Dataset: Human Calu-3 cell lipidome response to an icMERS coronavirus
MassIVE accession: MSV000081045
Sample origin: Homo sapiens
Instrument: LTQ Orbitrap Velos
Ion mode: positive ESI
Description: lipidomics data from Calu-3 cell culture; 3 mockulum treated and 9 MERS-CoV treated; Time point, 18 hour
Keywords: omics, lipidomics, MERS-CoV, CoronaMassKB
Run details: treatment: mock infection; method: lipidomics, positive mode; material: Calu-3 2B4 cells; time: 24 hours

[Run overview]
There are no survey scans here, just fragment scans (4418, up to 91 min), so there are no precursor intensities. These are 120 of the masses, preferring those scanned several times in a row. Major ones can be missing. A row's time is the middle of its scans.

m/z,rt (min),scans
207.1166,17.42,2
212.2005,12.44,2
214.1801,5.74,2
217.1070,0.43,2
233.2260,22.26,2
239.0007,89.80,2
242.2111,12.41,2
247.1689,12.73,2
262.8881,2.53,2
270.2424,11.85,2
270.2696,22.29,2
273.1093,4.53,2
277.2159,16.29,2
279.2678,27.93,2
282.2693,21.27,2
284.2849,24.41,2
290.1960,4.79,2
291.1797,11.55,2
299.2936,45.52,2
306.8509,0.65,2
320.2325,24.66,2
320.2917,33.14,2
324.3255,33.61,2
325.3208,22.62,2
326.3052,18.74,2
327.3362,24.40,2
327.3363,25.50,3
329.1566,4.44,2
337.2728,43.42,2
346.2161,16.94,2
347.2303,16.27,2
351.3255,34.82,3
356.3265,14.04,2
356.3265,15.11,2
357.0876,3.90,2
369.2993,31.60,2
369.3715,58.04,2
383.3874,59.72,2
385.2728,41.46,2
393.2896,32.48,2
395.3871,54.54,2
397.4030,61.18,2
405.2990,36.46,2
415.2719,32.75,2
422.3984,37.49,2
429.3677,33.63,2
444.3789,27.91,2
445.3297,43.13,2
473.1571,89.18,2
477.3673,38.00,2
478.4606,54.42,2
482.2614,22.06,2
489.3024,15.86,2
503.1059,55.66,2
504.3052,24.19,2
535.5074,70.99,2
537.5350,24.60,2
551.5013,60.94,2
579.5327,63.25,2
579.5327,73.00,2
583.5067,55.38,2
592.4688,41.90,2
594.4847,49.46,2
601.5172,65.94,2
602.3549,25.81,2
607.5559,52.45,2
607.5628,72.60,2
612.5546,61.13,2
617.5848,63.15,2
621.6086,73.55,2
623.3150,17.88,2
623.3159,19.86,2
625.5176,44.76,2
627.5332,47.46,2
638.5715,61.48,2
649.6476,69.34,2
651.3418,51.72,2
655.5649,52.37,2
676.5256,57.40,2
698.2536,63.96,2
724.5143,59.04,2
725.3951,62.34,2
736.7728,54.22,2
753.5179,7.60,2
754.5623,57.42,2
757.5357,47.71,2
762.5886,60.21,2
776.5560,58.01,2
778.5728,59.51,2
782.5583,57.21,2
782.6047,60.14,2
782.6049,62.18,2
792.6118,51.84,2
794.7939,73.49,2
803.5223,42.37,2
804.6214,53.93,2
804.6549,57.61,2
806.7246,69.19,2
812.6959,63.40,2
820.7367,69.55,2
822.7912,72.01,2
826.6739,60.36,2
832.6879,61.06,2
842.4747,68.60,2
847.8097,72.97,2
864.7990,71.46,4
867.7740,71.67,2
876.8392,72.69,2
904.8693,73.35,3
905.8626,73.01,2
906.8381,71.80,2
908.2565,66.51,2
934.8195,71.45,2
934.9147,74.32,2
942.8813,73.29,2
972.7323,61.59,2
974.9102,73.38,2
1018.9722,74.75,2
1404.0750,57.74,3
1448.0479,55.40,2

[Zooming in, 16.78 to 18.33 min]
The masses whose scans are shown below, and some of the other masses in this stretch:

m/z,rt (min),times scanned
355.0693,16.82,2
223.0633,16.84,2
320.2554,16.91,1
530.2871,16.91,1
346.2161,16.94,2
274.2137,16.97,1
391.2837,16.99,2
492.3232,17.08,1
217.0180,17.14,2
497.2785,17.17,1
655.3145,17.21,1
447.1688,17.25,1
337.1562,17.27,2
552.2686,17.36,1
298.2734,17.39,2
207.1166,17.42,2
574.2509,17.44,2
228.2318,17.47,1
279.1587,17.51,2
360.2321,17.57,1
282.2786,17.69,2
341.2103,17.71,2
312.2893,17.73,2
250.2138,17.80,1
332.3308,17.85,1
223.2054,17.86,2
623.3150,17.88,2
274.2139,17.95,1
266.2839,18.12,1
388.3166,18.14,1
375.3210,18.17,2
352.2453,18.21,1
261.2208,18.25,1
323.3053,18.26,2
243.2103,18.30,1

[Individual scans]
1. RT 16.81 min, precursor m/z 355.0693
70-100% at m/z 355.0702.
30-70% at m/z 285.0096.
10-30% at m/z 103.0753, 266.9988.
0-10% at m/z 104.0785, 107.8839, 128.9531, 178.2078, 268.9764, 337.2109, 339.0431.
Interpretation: Likely siloxane background ion.

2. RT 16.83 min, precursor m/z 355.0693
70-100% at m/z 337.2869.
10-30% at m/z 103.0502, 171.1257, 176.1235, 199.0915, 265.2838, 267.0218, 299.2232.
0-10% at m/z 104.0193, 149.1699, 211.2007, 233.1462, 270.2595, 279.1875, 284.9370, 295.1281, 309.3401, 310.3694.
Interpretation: Likely siloxane background ion. A better scan would help confirm this.

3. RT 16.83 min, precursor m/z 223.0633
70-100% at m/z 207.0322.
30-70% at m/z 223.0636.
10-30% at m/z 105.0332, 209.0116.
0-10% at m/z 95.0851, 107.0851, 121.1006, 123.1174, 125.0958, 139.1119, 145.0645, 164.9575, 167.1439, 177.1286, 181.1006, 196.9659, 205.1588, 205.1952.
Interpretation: Likely siloxane background ion. A better scan would help confirm this.

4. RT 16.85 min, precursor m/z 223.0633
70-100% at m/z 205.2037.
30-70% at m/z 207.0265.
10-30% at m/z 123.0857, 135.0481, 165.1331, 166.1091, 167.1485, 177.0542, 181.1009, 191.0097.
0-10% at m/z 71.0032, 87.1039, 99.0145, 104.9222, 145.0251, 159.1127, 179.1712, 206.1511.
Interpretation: Likely siloxane background ion. A better scan would help confirm this.

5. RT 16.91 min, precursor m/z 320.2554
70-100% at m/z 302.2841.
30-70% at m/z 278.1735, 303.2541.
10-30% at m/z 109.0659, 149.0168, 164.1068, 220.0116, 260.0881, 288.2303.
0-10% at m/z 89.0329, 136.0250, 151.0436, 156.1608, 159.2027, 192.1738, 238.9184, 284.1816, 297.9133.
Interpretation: Mass differences fit CH4O to 288.2303. Best ion formula, uncertain: C18H35NNaO2+. Another ion of the same compound would help confirm this. Some main peaks are unassigned, so the spectrum may be mixed.

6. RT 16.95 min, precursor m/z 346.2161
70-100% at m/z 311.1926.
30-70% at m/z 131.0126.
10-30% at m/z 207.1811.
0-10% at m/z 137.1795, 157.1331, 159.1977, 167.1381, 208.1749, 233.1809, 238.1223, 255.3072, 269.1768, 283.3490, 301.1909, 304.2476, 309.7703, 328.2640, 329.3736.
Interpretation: Best ion formula, uncertain: C24H28NO+. A better scan would help confirm this. Some main peaks are unassigned, so the spectrum may be mixed.

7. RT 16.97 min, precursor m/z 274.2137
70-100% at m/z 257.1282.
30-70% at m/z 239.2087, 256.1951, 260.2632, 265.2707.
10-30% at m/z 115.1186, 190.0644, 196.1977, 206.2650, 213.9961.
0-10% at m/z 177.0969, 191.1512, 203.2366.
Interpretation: The ion is C16H29NNaO+. Another ion of the same compound would help confirm this. Some main peaks are unassigned, so the spectrum may be mixed.

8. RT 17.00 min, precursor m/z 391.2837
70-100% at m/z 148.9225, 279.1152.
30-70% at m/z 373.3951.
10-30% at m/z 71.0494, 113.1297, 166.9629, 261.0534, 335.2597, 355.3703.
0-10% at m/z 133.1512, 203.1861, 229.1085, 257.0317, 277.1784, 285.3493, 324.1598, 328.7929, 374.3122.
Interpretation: Best ion formula, uncertain: C24H39O4+. Some main peaks are unassigned, so the spectrum may be mixed.

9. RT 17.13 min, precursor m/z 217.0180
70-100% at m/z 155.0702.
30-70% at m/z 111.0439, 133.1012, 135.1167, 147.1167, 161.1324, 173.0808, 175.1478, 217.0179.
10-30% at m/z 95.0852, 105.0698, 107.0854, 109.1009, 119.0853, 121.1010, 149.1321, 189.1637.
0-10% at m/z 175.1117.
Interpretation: Fragments with one fitting formula: 111.0439 C6H7O2+.

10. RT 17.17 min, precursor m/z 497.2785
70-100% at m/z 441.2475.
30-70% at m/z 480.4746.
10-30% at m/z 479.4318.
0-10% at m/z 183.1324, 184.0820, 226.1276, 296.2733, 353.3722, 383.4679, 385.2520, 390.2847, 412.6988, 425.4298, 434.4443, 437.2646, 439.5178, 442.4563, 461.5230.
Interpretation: Best ion formula, uncertain: C28H43NaO4P+. Another ion of the same compound would help confirm this. Some main peaks are unassigned, so the spectrum may be mixed.

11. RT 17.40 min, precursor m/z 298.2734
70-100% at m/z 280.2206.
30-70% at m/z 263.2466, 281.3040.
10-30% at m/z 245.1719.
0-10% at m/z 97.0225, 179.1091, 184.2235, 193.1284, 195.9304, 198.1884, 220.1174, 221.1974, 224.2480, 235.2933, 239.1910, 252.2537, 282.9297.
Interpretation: The ion is C18H36NO2+. Some main peaks are unassigned, so the spectrum may be mixed.

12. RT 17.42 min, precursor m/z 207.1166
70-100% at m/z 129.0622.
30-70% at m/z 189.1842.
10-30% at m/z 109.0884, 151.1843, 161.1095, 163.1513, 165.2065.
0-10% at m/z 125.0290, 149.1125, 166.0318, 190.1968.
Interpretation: The ion is C16H15+. A better scan would help confirm this. Some main peaks are unassigned, so the spectrum may be mixed.

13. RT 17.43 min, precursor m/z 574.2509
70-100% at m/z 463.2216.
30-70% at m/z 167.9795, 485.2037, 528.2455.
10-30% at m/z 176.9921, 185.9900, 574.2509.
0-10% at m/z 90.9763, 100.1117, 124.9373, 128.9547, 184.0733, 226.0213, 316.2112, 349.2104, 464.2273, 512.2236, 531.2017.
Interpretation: Mass differences fit CH2O2 to 528.2455. Fragments with one fitting formula: 100.1117 C6H14N+.

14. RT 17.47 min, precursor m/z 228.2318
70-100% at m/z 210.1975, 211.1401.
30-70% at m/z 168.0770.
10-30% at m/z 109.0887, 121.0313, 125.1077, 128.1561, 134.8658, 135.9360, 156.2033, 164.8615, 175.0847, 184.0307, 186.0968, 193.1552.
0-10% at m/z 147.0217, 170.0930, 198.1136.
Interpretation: Best ion formula, uncertain: C14H30NO+. Some main peaks are unassigned, so the spectrum may be mixed.

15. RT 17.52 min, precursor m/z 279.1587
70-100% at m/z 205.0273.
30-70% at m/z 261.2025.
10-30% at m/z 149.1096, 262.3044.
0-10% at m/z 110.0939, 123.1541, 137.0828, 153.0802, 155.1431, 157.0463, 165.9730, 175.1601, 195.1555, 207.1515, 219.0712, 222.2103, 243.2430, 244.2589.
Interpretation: The ion is C16H23O4+. A better scan would help confirm this. Some main peaks are unassigned, so the spectrum may be mixed.

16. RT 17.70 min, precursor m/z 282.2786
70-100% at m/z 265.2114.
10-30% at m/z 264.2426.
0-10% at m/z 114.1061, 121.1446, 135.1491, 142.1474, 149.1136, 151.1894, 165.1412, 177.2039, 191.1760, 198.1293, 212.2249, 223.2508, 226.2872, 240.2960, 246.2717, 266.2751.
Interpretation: Best ion formula, uncertain: C18H36NO+. Some main peaks are unassigned, so the spectrum may be mixed.

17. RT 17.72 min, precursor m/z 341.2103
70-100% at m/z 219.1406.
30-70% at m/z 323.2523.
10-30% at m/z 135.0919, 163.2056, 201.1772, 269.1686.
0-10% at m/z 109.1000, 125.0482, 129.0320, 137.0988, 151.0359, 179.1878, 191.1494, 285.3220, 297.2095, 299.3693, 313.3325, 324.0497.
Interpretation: The ion is C22H29O3+. A better scan would help confirm this. Some main peaks are unassigned, so the spectrum may be mixed.

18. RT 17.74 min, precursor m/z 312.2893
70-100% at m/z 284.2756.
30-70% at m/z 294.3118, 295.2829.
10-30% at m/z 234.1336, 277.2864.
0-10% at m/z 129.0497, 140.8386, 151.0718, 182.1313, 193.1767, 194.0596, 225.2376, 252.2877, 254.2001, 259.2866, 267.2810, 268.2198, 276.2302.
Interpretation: Best ion formula, uncertain: C19H38NO2+. Some main peaks are unassigned, so the spectrum may be mixed.

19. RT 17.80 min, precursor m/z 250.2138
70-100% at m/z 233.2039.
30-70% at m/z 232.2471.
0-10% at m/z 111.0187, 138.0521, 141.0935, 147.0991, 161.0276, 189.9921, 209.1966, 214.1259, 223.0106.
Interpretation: Best ion formula, uncertain: C14H29NNaO+. Another ion of the same compound would help confirm this. Some main peaks are unassigned, so the spectrum may be mixed.

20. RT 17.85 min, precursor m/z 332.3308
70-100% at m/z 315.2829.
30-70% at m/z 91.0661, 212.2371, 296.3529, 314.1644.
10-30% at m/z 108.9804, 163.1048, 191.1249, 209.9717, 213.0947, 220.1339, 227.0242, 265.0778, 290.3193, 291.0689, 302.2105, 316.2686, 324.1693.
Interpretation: The ion is C23H42N+. A better scan would help confirm this. Some main peaks are unassigned, so the spectrum may be mixed.

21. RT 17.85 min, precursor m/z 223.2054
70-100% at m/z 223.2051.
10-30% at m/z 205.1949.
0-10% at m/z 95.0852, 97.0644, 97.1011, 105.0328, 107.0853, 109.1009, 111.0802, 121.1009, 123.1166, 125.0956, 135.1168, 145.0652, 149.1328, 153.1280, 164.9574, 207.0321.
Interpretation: Mass differences fit H2O to 205.1949. Fragment formulas: 205.1949 C15H25+, 149.1328 C11H17+, 135.1168 C10H15+, 121.1009 C9H13+, 109.1009 C8H13+, 95.0852 C7H11+. Ion C15H27O+, likely [M+H]+ of C15H26O; structure open.

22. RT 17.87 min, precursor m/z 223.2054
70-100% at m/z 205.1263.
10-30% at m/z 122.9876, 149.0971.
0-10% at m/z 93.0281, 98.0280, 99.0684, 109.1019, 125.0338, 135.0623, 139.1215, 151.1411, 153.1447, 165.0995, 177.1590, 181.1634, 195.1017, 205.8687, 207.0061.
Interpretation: The ion is C15H27O+. A better scan would help confirm this. Some main peaks are unassigned, so the spectrum may be mixed.

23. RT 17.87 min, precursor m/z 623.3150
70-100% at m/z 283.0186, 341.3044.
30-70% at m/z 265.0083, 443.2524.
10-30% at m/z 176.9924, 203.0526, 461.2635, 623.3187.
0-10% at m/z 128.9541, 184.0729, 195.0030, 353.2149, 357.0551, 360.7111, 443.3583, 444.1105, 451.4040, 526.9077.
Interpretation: Mass differences fit C6H10O5 to 461.2635, C6H12O6 to 443.2524. Assigned product ions: 341.3044 C21H41O3+, 283.0186 C6H13NaO9P+. Probably LPI 18:0, C27H53O12P, as [M+Na]+.

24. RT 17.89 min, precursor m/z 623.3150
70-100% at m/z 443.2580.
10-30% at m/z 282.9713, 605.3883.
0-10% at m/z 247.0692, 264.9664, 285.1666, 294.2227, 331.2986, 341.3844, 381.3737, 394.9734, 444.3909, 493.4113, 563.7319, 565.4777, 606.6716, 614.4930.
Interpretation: The ion is C27H53NaO12P+. A better scan would help confirm this.

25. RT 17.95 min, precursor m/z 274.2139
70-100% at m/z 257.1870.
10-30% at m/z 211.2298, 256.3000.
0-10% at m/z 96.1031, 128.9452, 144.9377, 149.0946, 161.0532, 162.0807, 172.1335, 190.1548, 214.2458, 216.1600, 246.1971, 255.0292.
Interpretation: Mass differences fit NH3 to 257.1870. Tentatively the lipid FA 16:2 amide (C16H29NO, [M+Na]+). Another ion of the same compound would help confirm this.

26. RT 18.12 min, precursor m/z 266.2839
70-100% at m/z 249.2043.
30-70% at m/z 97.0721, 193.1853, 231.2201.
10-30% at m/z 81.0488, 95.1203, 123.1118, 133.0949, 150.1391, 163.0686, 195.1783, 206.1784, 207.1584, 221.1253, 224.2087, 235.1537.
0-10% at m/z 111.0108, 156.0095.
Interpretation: The ion is C18H36N+. A better scan would help confirm this. Some main peaks are unassigned, so the spectrum may be mixed.

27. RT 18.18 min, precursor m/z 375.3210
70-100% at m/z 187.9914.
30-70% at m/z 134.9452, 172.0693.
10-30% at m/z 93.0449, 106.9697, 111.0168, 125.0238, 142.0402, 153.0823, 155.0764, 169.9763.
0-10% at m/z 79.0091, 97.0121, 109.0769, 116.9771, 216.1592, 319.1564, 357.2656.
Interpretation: Fragments with one fitting formula: 125.0238 C6H5O3+, 93.0449 C5H5N2+.

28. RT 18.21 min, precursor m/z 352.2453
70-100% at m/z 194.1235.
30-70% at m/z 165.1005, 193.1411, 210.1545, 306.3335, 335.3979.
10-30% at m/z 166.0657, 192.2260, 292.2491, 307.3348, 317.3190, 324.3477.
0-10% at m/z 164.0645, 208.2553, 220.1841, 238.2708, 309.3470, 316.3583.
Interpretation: Best ion formula, uncertain: C18H35NNaO4+. A better scan would help confirm this. Some main peaks are unassigned, so the spectrum may be mixed.

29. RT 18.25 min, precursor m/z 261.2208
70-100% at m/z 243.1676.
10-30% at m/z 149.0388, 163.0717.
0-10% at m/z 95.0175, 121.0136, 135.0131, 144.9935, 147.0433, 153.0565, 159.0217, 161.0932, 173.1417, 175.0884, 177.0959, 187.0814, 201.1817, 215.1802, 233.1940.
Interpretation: Best ion formula, uncertain: C18H29O+. A better scan would help confirm this. Some main peaks are unassigned, so the spectrum may be mixed.

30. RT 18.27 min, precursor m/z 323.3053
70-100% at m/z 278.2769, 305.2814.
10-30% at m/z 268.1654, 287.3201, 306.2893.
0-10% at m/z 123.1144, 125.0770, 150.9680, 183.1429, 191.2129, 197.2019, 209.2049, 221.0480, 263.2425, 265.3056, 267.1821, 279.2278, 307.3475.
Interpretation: Best ion formula, uncertain: C20H39N2O+. A better scan would help confirm this. Some main peaks are unassigned, so the spectrum may be mixed.

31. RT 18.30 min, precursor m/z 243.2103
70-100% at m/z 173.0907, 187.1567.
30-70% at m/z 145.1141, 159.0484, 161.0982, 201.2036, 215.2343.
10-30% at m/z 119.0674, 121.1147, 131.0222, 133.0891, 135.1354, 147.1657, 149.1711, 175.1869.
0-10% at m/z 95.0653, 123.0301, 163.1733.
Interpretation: Best ion formula, uncertain: C18H27+. Another ion of the same compound would help confirm this. Some main peaks are unassigned, so the spectrum may be mixed.

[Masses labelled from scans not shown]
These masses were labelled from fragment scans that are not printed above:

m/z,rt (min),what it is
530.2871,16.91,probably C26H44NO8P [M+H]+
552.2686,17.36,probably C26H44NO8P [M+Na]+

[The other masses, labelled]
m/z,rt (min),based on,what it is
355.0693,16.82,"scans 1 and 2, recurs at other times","probably a siloxane background ion (perhaps background, or a peak's tail)"
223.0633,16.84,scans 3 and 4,probably a siloxane background ion
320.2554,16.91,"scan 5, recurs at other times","tentatively C18H35NNaO2+ (the spectrum may be mixed) (perhaps background, or a peak's tail)"
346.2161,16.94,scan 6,tentatively C24H28NO+ (the spectrum may be mixed)
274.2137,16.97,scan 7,probably C16H29NNaO+ (the spectrum may be mixed)
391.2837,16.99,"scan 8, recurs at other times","tentatively C24H39O4+ (the spectrum may be mixed) (perhaps background, or a peak's tail)"
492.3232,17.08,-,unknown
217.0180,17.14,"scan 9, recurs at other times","unknown (perhaps background, or a peak's tail)"
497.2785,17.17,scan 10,tentatively C28H43NaO4P+ (the spectrum may be mixed)
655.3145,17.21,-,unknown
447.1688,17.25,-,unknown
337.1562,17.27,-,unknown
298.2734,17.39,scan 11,probably C18H36NO2+ (the spectrum may be mixed)
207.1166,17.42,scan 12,probably C16H15+ (the spectrum may be mixed)
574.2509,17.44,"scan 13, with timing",probably [M+2Na-H]+ of the molecule that gives 552.2686 (C26H44NO8P)
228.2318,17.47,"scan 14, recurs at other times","tentatively C14H30NO+ (the spectrum may be mixed) (perhaps background, or a peak's tail)"
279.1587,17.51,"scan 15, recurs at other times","probably C16H23O4+ (the spectrum may be mixed) (perhaps background, or a peak's tail)"
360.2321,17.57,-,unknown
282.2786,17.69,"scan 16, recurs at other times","tentatively C18H36NO+ (the spectrum may be mixed) (perhaps background, or a peak's tail)"
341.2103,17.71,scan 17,probably C22H29O3+ (the spectrum may be mixed)
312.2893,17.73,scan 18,tentatively C19H38NO2+ (the spectrum may be mixed)
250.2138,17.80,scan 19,tentatively C14H29NNaO+ (the spectrum may be mixed)
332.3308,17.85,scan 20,probably C23H42N+ (the spectrum may be mixed)
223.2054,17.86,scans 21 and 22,probably C15H26O [M+H]+
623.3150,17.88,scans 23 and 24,"likely LPI 18:0, C27H53O12P [M+Na]+"
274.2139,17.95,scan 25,"tentatively FA 16:2 amide, C16H29NO [M+Na]+, usually a lab contaminant"
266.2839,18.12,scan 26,probably C18H36N+ (the spectrum may be mixed)
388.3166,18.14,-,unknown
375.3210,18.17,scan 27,unknown
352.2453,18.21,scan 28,tentatively C18H35NNaO4+ (the spectrum may be mixed)
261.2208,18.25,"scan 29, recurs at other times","tentatively C18H29O+ (the spectrum may be mixed) (perhaps background, or a peak's tail)"
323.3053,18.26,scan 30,tentatively C20H39N2O+ (the spectrum may be mixed)
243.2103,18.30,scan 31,tentatively C18H27+ (the spectrum may be mixed)

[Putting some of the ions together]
- At 17.36 min, 2 masses probably come from one molecule, C26H44NO8P: 552.2686 [M+Na]+ and 574.2509 [M+2Na-H]+.